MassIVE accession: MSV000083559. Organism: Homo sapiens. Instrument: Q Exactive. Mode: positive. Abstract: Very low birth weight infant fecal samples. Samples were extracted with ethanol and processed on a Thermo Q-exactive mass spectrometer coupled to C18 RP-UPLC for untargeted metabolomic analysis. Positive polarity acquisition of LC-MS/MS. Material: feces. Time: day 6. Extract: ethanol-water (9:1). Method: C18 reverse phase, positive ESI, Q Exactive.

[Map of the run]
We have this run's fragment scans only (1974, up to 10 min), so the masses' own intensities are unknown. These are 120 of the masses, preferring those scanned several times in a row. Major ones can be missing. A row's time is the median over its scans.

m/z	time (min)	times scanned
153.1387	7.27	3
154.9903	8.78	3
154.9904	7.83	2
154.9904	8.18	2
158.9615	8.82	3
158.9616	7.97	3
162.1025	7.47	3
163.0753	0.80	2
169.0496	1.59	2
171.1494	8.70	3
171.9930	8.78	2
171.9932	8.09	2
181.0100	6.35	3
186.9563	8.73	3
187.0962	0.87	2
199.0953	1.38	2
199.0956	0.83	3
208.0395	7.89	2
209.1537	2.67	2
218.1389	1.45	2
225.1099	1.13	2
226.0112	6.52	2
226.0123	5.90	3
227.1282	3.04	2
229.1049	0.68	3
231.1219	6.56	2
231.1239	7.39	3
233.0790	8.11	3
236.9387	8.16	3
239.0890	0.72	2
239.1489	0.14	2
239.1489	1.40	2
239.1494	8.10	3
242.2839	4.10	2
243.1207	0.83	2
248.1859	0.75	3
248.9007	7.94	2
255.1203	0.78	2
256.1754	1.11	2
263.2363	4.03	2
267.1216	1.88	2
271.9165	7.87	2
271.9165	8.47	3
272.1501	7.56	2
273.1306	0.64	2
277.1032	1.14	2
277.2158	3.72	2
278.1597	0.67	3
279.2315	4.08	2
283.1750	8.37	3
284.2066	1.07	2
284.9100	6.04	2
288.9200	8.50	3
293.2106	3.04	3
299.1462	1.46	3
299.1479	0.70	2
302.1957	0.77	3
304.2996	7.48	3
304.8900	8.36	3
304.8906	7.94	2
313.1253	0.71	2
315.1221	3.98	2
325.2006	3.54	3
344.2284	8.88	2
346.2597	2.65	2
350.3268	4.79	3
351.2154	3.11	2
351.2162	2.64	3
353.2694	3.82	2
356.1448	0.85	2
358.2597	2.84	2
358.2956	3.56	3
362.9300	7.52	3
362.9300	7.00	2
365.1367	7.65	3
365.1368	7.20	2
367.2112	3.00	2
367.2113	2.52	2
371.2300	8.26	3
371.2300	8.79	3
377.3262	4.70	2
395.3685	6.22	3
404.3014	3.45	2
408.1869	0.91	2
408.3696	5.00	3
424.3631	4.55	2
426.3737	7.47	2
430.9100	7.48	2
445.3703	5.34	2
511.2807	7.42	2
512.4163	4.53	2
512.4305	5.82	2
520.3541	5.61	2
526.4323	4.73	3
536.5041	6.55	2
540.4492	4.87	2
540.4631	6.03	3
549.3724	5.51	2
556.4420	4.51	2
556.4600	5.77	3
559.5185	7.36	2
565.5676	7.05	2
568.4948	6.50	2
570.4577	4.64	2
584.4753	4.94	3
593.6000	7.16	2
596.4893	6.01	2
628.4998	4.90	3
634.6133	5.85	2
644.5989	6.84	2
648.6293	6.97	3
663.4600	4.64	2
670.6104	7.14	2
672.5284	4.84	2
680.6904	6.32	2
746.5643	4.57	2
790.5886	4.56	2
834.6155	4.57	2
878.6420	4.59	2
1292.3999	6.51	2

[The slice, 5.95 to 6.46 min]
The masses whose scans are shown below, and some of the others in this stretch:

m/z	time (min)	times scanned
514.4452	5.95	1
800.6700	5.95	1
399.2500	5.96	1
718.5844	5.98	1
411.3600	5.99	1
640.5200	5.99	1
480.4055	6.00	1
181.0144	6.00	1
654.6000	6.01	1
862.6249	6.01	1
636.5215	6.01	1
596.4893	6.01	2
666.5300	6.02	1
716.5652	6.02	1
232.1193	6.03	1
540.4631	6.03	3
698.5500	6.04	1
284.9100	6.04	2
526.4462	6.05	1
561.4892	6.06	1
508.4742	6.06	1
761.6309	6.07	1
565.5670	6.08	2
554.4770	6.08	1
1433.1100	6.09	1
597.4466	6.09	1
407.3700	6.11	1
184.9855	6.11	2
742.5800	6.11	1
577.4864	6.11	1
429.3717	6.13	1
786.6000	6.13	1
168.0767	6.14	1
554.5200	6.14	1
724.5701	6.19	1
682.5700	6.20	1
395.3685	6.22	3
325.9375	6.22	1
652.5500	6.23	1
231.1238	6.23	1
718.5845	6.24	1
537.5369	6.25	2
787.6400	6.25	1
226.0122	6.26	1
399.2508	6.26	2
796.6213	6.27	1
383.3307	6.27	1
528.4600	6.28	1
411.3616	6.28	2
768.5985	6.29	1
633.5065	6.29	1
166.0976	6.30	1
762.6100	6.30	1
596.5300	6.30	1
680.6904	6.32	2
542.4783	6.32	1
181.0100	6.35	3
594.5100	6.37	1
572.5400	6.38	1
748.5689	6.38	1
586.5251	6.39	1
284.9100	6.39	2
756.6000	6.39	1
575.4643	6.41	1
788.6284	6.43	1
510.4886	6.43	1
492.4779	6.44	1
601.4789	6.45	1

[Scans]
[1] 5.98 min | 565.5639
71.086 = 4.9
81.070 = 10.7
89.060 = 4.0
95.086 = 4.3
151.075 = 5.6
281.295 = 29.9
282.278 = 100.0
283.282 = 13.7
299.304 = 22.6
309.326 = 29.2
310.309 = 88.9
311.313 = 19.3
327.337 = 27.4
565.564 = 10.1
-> Likely N-[2-(hexadecanoylamino)ethyl]octadecanamide, CCCCCCCCCCCCCCCCCC(=O)NCCNC(=O)CCCCCCCCCCCCCCC or a close isomer (C36H72N2O2, [M+H]+).
Assigned peaks: 565.564 = precursor; 327.337 = C20H43N2O+; 310.309 = C20H40NO+; 309.326 = C20H41N2+; 299.304 = C18H39N2O+; 282.278 = C18H36NO+; 281.295 = C18H37N2+; 151.075 = C9H11O2+; 95.086 = C7H11+; 81.070 = C6H9+; 71.086 = C5H11+

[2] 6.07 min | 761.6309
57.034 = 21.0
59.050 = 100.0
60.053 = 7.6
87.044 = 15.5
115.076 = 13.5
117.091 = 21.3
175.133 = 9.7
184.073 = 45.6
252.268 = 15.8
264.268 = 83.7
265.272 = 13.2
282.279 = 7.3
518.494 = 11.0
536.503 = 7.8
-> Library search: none. No confident formula. Fragments with one fitting formula: 87.044 C4H7O2+, 59.050 C3H7O+, 57.034 C3H5O+.

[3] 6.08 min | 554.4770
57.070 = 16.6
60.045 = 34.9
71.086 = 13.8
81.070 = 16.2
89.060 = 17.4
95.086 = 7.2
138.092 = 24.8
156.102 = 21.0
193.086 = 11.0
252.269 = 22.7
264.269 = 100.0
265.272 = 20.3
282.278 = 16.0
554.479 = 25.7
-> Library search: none. Candidate ion formulas, none certain: C33H64NO5+ 0.71. Under C33H64NO5+: assigned product ions: 282.278 C18H36NO+, 264.269 C18H34N+, 252.269 C17H34N+, 193.086 C11H13O3+, 156.102 C8H14NO2+, 95.086 C7H11+, 81.070 C6H9+, 71.086 C5H11+, 57.070 C4H9+.

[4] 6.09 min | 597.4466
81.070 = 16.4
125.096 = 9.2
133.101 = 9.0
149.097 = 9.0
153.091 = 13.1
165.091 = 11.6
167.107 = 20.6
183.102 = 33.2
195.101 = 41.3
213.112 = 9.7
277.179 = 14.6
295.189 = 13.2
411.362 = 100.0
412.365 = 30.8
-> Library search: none. No confident formula. Fragments with one fitting formula: 149.097 C10H13O+, 133.101 C10H13+, 81.070 C6H9+.

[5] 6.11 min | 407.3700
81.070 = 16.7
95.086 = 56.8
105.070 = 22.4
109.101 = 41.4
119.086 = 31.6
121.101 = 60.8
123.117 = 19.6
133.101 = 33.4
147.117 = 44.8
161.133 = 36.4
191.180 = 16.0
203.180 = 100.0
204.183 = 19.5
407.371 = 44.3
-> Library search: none. No confident formula. Fragments with one fitting formula: 161.133 C12H17+, 147.117 C11H15+, 133.101 C10H13+, 123.117 C9H15+, 121.101 C9H13+, 119.086 C9H11+, 109.101 C8H13+, 105.070 C8H9+, 95.086 C7H11+, 81.070 C6H9+.

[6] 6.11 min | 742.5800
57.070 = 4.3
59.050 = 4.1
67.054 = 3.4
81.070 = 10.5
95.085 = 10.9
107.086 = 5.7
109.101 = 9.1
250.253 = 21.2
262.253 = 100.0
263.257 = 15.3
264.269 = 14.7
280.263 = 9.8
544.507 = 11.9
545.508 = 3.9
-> Ion C42H80NO9+, likely [M+H]+ of C42H79NO9; structure open.
Assigned peaks: 544.507 = C36H66NO2+; 280.263 = C18H34NO+; 264.269 = C18H34N+; 262.253 = C18H32N+; 250.253 = C17H32N+; 109.101 = C8H13+; 107.086 = C8H11+; 95.085 = C7H11+; 81.070 = C6H9+; 59.050 = C3H7O+; 57.070 = C4H9+

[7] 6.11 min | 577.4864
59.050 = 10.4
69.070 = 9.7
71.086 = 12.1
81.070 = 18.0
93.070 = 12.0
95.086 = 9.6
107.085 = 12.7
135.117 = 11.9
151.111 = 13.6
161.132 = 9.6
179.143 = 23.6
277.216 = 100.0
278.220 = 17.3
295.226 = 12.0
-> Ion formula probably C36H65O5+.
Assigned peaks: 295.226 = C18H31O3+; 277.216 = C18H29O2+; 179.143 = C12H19O+; 161.132 = C12H17+; 151.111 = C10H15O+; 135.117 = C10H15+; 107.085 = C8H11+; 95.086 = C7H11+; 93.070 = C7H9+; 81.070 = C6H9+; 71.086 = C5H11+; 69.070 = C5H9+; 59.050 = C3H7O+

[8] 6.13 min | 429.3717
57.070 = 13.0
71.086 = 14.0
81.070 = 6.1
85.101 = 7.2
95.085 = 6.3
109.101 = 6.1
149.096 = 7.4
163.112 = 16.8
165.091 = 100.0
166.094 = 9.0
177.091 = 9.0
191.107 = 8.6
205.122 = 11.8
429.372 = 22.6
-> Composition C29H49O2+; not identified further.
Chance of each structure: Cc1c(C)c2c(c(C)c1O)C=CC(C)(CCCC(C)CCCC(C)CCCC(C)C)O2 as [M+H]+ (0.12); Tocopherylquinone, CC1=C(C)C(=O)C(CCC(C)(O)CCCC(C)CCCC(C)CCCC(C)C)=C(C)C1=O as [M+H-H2O]+ (0.09); Cc1c(C)c2c(c(C)c1O)CCC(C)(CCCC(C)CCCC(C)CCCC(C)(C)O)O2 as [M+H-H2O]+ (0.04); 13-hydroxy-alpha-tocopherol, Cc1c(C)c2c(c(C)c1O)CCC(C)(CCCC(C)CCCC(C)CCCC(C)CO)O2 as [M+H-H2O]+ (0.03); something else (0.72)
Assigned peaks: 429.372 = precursor; 205.122 = C13H17O2+; 191.107 = C12H15O2+; 177.091 = C11H13O2+; 165.091 = C10H13O2+; 163.112 = C11H15O+; 149.096 = C10H13O+; 109.101 = C8H13+; 95.085 = C7H11+; 85.101 = C6H13+; 81.070 = C6H9+; 71.086 = C5H11+; 57.070 = C4H9+

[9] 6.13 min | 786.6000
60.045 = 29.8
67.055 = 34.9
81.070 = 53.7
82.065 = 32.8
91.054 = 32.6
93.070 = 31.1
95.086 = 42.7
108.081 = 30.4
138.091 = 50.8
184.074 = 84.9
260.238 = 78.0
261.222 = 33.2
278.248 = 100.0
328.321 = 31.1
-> [M+H]+ of PC 36:2, C44H84NO8P (rule-based lipid annotation). Only the total of carbons and double bonds is known.
Assigned peaks: 328.321 = C20H42NO2+; 278.248 = C18H32NO+; 261.222 = C18H29O+; 260.238 = C18H30N+; 184.074 = C5H15NO4P+; 138.091 = C8H12NO+; 108.081 = C7H10N+; 95.086 = C7H11+; 93.070 = C7H9+; 91.054 = C7H7+; 82.065 = C5H8N+; 81.070 = C6H9+; 67.055 = C5H7+; 60.045 = C2H6NO+

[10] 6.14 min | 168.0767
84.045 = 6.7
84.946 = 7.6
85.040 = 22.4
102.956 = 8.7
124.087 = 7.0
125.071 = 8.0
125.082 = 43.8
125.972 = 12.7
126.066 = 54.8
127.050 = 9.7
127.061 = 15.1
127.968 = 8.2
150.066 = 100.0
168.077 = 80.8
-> Ion C7H10N3O2+, likely [M+H]+ of C7H9N3O2; structure open.
Chance of each structure for C7H9N3O2 [M+H]+: N-(6-methoxypyrimidin-4-yl)acetamide, COc1cc(NC(C)=O)ncn1 (0.06); CC(=O)c1c(N)nc(C)[nH]c1=O (in silico) (0.04); N-(2-methyl-6-oxo-1H-pyrimidin-4-yl)acetamide, CC(=O)Nc1cc(=O)[nH]c(C)n1 (in silico) (0.03); something else (0.87)
Assigned peaks: 168.077 = precursor; 150.066 = C7H8N3O+ loss of H2O; 127.050 = C5H7N2O2+ loss of C2H3N; 126.066 = C5H8N3O+ loss of C2H2O; 125.071 = C6H9N2O+ loss of HNCO; 124.087 = C6H10N3+ loss of CO2; 85.040 = C3H5N2O+ loss of C4H5NO; 84.045 = C4H6NO+ loss of C3H4N2O

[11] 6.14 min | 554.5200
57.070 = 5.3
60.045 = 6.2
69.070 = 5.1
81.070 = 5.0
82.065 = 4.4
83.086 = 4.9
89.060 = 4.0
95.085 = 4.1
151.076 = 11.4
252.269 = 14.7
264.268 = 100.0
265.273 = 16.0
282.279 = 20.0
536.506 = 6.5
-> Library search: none. No confident formula. Fragments with one fitting formula: 69.070 C5H9+, 60.045 C2H6NO+, 57.070 C4H9+.

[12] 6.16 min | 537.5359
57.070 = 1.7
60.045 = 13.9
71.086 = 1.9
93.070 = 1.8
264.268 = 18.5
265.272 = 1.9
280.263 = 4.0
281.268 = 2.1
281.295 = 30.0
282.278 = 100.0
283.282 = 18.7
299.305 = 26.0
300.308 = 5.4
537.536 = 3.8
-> [M+H]+ of C34H68N2O2; a weak lead is N-[2-(hexadecanoylamino)ethyl]hexadecanamide, CCCCCCCCCCCCCCCC(=O)NCCNC(=O)CCCCCCCCCCCCCCC or something close to it.
Assigned peaks: 537.536 = precursor; 299.305 = C18H39N2O+; 282.278 = C18H36NO+; 281.295 = C18H37N2+; 280.263 = C18H34NO+; 264.268 = C18H34N+; 60.045 = C2H6NO+

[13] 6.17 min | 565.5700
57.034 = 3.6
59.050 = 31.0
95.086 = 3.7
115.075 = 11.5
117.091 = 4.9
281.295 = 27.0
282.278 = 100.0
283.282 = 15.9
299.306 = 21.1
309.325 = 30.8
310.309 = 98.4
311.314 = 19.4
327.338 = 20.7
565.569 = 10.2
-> Likely N-[2-(hexadecanoylamino)ethyl]octadecanamide, CCCCCCCCCCCCCCCCCC(=O)NCCNC(=O)CCCCCCCCCCCCCCC or a close isomer (C36H72N2O2, [M+H]+).
Assigned peaks: 565.569 = precursor; 327.338 = C20H43N2O+; 310.309 = C20H40NO+; 309.325 = C20H41N2+; 299.306 = C18H39N2O+; 282.278 = C18H36NO+; 281.295 = C18H37N2+; 117.091 = C6H13O2+; 115.075 = C6H11O2+; 59.050 = C3H7O+

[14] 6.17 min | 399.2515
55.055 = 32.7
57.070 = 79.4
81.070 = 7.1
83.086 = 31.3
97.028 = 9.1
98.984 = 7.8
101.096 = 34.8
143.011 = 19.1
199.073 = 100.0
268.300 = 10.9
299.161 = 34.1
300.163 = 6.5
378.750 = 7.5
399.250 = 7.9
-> Tri(butoxyethyl)phosphate, CCCCOCCOP(=O)(OCCOCCCC)OCCOCCCC; C18H39O7P, [M+H]+. No standard was run.
Chance of each structure for C18H39O7P [M+H]+: Tri(butoxyethyl)phosphate, CCCCOCCOP(=O)(OCCOCCCC)OCCOCCCC (0.95); something else (0.05)
Assigned peaks: 399.250 = precursor; 299.161 = C12H28O6P+ (piece *OP(=O)(OCCOCCCC)OCCOCCCC); 199.073 = C6H16O5P+; 143.011 = C2H8O5P+; 101.096 = C6H13O+ (piece *CCOCCCC); 98.984 = H4O4P+; 97.028 = C5H5O2+; 83.086 = C6H11+; 81.070 = C6H9+; 57.070 = C4H9+ (piece *CCCC); 55.055 = C4H7+

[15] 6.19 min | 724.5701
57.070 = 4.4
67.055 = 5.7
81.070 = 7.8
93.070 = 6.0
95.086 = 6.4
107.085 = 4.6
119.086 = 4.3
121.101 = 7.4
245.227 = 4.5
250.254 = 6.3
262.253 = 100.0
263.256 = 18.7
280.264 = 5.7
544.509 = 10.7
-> Level 3: C42H77NO8 | [M+H]+ | HexCer 18:2;O2/18:1 or isomer.
Assigned peaks: 544.509 = C36H66NO2+; 280.264 = C18H34NO+; 262.253 = C18H32N+; 250.254 = C17H32N+; 245.227 = C18H29+; 121.101 = C9H13+; 119.086 = C9H11+; 107.085 = C8H11+; 95.086 = C7H11+; 93.070 = C7H9+

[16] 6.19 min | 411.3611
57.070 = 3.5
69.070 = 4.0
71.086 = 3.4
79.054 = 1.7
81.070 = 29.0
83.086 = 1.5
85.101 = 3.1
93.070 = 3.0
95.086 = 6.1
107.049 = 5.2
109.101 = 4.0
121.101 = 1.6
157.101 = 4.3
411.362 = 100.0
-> Composition C29H47O+; not identified further.
Assigned peaks: 411.362 = precursor; 157.101 = C12H13+; 121.101 = C9H13+; 109.101 = C8H13+; 107.049 = C7H7O+; 95.086 = C7H11+; 93.070 = C7H9+; 85.101 = C6H13+; 83.086 = C6H11+; 81.070 = C6H9+; 79.054 = C6H7+; 71.086 = C5H11+; 69.070 = C5H9+; 57.070 = C4H9+

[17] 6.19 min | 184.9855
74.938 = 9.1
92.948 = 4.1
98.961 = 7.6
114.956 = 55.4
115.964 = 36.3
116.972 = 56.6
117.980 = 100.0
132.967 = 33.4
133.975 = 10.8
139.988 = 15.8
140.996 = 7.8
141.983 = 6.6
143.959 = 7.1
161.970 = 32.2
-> Reads as inorganic or metal-containing ion.

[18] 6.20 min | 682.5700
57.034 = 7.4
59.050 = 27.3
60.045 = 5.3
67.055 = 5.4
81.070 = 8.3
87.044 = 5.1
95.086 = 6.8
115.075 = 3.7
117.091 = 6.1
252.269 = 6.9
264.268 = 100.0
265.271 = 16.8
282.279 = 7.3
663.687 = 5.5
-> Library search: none. No confident formula. Fragments with one fitting formula: 95.086 C7H11+, 87.044 C4H7O2+, 81.070 C6H9+, 67.055 C5H7+, 60.045 C2H6NO+, 59.050 C3H7O+, 57.034 C3H5O+.

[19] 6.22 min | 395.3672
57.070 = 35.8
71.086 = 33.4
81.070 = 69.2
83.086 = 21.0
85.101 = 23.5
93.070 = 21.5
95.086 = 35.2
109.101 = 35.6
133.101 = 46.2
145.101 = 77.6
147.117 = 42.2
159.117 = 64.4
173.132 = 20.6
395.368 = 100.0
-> Ion C29H47+, likely [M+H-2H2O]+ of C29H50O2; structure open.
Assigned peaks: 395.368 = precursor; 173.132 = C13H17+; 159.117 = C12H15+; 147.117 = C11H15+; 145.101 = C11H13+; 133.101 = C10H13+; 109.101 = C8H13+; 95.086 = C7H11+; 93.070 = C7H9+; 85.101 = C6H13+; 83.086 = C6H11+; 81.070 = C6H9+; 71.086 = C5H11+; 57.070 = C4H9+

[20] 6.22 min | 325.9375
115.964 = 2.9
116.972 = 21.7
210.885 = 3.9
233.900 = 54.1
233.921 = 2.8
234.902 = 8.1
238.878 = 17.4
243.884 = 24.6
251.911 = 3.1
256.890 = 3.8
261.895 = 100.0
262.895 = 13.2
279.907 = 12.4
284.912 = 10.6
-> Reads as inorganic or metal-containing ion.

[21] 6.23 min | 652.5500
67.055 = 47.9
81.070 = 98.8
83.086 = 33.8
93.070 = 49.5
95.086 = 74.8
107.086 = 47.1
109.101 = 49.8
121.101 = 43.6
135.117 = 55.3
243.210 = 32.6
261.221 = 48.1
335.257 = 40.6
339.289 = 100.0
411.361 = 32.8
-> Ion formula probably C39H74NO6+.
Assigned peaks: 339.289 = C21H39O3+; 335.257 = C21H35O3+; 261.221 = C18H29O+; 243.210 = C18H27+; 135.117 = C10H15+; 121.101 = C9H13+; 109.101 = C8H13+; 107.086 = C8H11+; 95.086 = C7H11+; 93.070 = C7H9+; 83.086 = C6H11+; 81.070 = C6H9+; 67.055 = C5H7+

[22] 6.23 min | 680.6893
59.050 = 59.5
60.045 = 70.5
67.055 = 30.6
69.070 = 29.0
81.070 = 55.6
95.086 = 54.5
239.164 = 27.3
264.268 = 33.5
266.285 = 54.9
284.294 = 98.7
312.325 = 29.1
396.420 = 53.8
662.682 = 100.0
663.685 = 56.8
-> Tentatively the lipid Cer 44:0;O2 (C44H89NO3, [M+H]+).
Assigned peaks: 662.682 = C44H88NO2+ loss of H2O; 396.420 = C26H54NO+; 312.325 = C20H42NO+; 284.294 = C18H38NO+; 266.285 = C18H36N+; 264.268 = C18H34N+; 95.086 = C7H11+; 81.070 = C6H9+; 69.070 = C5H9+; 67.055 = C5H7+; 60.045 = C2H6NO+; 59.050 = C3H7O+

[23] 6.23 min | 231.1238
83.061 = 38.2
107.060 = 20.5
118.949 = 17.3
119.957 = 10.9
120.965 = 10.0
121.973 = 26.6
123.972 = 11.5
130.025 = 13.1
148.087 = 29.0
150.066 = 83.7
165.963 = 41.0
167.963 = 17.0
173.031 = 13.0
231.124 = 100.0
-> Ion C12H15N4O+, likely [M+H]+ of C12H14N4O; structure open. A better scan would help confirm this.
Assigned peaks: 231.124 = precursor; 150.066 = C7H8N3O+ loss of C5H7N; 148.087 = C8H10N3+ loss of C4H5NO; 107.060 = C6H7N2+; 83.061 = C4H7N2+

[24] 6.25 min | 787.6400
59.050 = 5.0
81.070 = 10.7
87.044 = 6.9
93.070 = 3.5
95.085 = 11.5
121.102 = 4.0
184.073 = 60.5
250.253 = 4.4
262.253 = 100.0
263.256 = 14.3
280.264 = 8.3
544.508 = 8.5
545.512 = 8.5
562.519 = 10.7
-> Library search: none. No confident formula. Fragments with one fitting formula: 95.085 C7H11+, 87.044 C4H7O2+, 81.070 C6H9+, 59.050 C3H7O+.

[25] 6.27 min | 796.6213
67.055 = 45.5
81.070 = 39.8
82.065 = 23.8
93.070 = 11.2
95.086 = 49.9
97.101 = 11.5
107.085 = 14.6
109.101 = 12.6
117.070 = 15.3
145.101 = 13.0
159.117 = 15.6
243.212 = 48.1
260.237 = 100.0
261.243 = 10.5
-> Ion formula probably C46H87NO7P+.
Assigned peaks: 260.237 = C18H30N+; 243.212 = C18H27+; 159.117 = C12H15+; 145.101 = C11H13+; 117.070 = C9H9+; 109.101 = C8H13+; 107.085 = C8H11+; 97.101 = C7H13+; 95.086 = C7H11+; 93.070 = C7H9+; 82.065 = C5H8N+; 81.070 = C6H9+; 67.055 = C5H7+

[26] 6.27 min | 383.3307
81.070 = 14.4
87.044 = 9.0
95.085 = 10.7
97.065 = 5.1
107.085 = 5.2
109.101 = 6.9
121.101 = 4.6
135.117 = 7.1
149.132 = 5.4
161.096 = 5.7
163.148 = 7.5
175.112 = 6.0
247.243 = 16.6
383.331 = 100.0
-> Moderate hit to Cholest-4,6-Dien-3-One, CC(C)CCCC(C)C1CCC2C3C=CC4=CC(=O)CCC4(C)C3CCC12C; C27H42O as [M+H]+. The formula is firmer than the structure. The spectrum does not separate it from CC(C)CCCC(C)C1CCC2C3=CC=C4CC(=O)CCC4(C)C3CCC21C.
Assigned peaks: 383.331 = precursor; 247.243 = C18H31+; 175.112 = C12H15O+; 163.148 = C12H19+; 161.096 = C11H13O+; 149.132 = C11H17+; 135.117 = C10H15+; 121.101 = C9H13+; 109.101 = C8H13+; 107.085 = C8H11+; 97.065 = C6H9O+; 95.085 = C7H11+; 81.070 = C6H9+

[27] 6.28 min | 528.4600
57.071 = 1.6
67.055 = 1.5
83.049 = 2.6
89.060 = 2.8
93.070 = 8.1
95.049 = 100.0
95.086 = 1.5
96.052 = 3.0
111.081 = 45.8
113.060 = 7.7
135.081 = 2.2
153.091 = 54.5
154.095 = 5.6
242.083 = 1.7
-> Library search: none. Candidate ion formulas, none certain: C31H62NO5+ 0.42. Fragments with one fitting formula: 93.070 C7H9+.

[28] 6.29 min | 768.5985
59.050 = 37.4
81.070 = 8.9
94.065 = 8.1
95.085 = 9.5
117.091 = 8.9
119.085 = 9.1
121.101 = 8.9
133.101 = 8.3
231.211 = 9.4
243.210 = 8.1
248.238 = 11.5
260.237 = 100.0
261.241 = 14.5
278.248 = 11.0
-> Tentatively the lipid HexCer 38:3;O3 (C44H81NO9, [M+H]+). A better scan would help confirm this.
Assigned peaks: 278.248 = C18H32NO+; 260.237 = C18H30N+; 248.238 = C17H30N+; 243.210 = C18H27+; 231.211 = C17H27+; 133.101 = C10H13+; 121.101 = C9H13+; 119.085 = C9H11+; 117.091 = C6H13O2+; 95.085 = C7H11+; 94.065 = C6H8N+; 81.070 = C6H9+; 59.050 = C3H7O+

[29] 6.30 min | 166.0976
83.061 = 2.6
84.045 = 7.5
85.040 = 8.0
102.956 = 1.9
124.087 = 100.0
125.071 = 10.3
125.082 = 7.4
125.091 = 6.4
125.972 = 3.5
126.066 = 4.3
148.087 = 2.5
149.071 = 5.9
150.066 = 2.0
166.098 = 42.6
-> Ion C8H12N3O+, likely [M+H]+ of C8H11N3O; structure open.
Chance of each structure for C8H11N3O [M+H]+: N-(4,6-dimethylpyrimidin-2-yl)acetamide, CC(=O)Nc1nc(C)cc(C)n1 (0.05); N-(2,5-dimethylpyrimidin-4-yl)acetamide, CC(=O)Nc1nc(C)ncc1C (in silico) (0.05); something else (0.90)
Assigned peaks: 166.098 = precursor; 149.071 = C8H9N2O+ loss of NH3; 126.066 = C5H8N3O+ loss of C3H4; 125.071 = C6H9N2O+ loss of C2H3N; 124.087 = C6H10N3+ loss of C2H2O; 85.040 = C3H5N2O+ loss of C5H7N; 84.045 = C4H6NO+ loss of C4H6N2

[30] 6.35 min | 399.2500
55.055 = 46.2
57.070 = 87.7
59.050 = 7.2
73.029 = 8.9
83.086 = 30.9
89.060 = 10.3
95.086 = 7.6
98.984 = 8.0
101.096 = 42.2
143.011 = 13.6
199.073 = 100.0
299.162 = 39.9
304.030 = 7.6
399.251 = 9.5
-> Composition C18H40O7P+; not identified further.
Assigned peaks: 399.251 = precursor; 299.162 = C12H28O6P+; 199.073 = C6H16O5P+; 143.011 = C2H8O5P+; 101.096 = C6H13O+; 98.984 = H4O4P+; 95.086 = C7H11+; 89.060 = C4H9O2+; 83.086 = C6H11+; 73.029 = C3H5O2+; 59.050 = C3H7O+; 57.070 = C4H9+; 55.055 = C4H7+

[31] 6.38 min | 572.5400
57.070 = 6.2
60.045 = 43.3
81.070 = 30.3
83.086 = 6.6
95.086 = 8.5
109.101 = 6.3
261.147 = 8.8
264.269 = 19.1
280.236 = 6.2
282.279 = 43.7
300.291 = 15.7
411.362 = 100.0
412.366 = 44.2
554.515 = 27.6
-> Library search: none. No confident formula. Fragments with one fitting formula: 109.101 C8H13+, 95.086 C7H11+, 83.086 C6H11+, 81.070 C6H9+, 60.045 C2H6NO+, 57.070 C4H9+.

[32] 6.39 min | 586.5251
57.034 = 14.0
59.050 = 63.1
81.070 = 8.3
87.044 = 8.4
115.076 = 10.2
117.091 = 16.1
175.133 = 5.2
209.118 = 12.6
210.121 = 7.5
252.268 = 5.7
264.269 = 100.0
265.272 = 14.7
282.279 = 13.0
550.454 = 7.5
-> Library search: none. No confident formula. Fragments with one fitting formula: 87.044 C4H7O2+, 81.070 C6H9+, 59.050 C3H7O+, 57.034 C3H5O+.

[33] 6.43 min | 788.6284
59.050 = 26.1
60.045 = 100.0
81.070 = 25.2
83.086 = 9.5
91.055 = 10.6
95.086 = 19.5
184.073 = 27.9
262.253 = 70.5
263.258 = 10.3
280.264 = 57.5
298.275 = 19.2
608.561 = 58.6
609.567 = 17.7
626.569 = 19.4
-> Ion C44H86NO10+, likely [M+H]+ of C44H85NO10; structure open.
Assigned peaks: 626.569 = C38H76NO5+; 608.561 = C38H74NO4+; 298.275 = C18H36NO2+; 280.264 = C18H34NO+; 262.253 = C18H32N+; 95.086 = C7H11+; 91.055 = C7H7+; 83.086 = C6H11+; 81.070 = C6H9+; 60.045 = C2H6NO+; 59.050 = C3H7O+

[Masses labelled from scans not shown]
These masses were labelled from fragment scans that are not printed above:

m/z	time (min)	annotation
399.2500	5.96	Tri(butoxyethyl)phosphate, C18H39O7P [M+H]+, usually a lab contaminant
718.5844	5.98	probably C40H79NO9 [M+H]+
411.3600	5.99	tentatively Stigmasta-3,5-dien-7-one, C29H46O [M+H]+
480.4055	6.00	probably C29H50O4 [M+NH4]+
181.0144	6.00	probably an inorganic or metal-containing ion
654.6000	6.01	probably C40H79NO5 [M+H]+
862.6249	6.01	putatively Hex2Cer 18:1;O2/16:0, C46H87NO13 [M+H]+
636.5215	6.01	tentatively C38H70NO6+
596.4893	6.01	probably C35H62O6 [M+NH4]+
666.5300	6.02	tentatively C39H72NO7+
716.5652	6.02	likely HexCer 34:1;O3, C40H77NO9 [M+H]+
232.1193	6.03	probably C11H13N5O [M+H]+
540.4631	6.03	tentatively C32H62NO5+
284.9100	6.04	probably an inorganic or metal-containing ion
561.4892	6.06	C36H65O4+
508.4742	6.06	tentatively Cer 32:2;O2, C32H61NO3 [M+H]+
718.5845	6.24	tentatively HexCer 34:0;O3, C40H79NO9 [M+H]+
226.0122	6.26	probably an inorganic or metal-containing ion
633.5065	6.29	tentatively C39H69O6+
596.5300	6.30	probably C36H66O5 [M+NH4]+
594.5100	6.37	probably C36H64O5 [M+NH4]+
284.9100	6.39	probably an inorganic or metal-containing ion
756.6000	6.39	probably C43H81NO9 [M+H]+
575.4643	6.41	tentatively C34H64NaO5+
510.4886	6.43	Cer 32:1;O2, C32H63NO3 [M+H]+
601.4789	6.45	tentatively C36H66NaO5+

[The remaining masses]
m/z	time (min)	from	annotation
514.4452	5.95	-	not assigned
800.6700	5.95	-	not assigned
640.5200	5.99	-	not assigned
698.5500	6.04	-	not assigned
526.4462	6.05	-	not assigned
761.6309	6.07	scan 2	not assigned
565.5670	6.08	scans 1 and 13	likely N-[2-(hexadecanoylamino)ethyl]octadecanamide or an isomer, C36H72N2O2 [M+H]+, usually a lab contaminant
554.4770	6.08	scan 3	not assigned
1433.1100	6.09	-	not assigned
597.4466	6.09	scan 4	not assigned
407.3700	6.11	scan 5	not assigned
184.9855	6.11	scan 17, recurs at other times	probably an inorganic or metal-containing ion (perhaps background, or a peak's tail)
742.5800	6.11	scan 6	probably C42H79NO9 [M+H]+
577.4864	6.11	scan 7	tentatively C36H65O5+
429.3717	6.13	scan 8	C29H49O2+
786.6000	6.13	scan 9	PC 36:2, C44H84NO8P [M+H]+
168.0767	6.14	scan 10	probably C7H9N3O2 [M+H]+
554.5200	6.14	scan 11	not assigned
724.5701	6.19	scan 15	tentatively HexCer 18:2;O2/18:1 or an isomer, C42H77NO8 [M+H]+
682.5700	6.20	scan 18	not assigned
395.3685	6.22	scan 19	probably C29H50O2 [M+H-2H2O]+
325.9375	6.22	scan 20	probably an inorganic or metal-containing ion
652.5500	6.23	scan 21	tentatively C39H74NO6+
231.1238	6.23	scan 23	probably C12H14N4O [M+H]+
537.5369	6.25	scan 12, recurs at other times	tentatively N-[2-(hexadecanoylamino)ethyl]hexadecanamide or an isomer, C34H68N2O2 [M+H]+, usually a lab contaminant (perhaps background, or a peak's tail)
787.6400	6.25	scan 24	not assigned
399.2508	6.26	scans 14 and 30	Tri(butoxyethyl)phosphate, C18H39O7P [M+H]+, usually a lab contaminant
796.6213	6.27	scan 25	tentatively C46H87NO7P+
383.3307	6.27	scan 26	tentatively Cholest-4,6-Dien-3-One or an isomer, C27H42O [M+H]+
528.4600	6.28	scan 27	not assigned
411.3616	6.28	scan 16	C29H47O+
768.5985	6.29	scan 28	tentatively HexCer 38:3;O3, C44H81NO9 [M+H]+
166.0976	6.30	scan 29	probably C8H11N3O [M+H]+
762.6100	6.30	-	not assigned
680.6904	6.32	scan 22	tentatively Cer 44:0;O2, C44H89NO3 [M+H]+
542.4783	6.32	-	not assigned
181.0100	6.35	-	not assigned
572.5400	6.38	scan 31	not assigned
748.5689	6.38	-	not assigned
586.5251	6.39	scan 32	not assigned
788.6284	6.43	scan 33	probably C44H85NO10 [M+H]+
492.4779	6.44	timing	probably [M+H-H2O]+ of the molecule that gives 510.4886 (Cer 32:1;O2)

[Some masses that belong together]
- At 6.43 min, 2 masses probably come from one molecule, Cer 32:1;O2 (C32H63NO3): 510.4886 [M+H]+ and 492.4779 [M+H-H2O]+.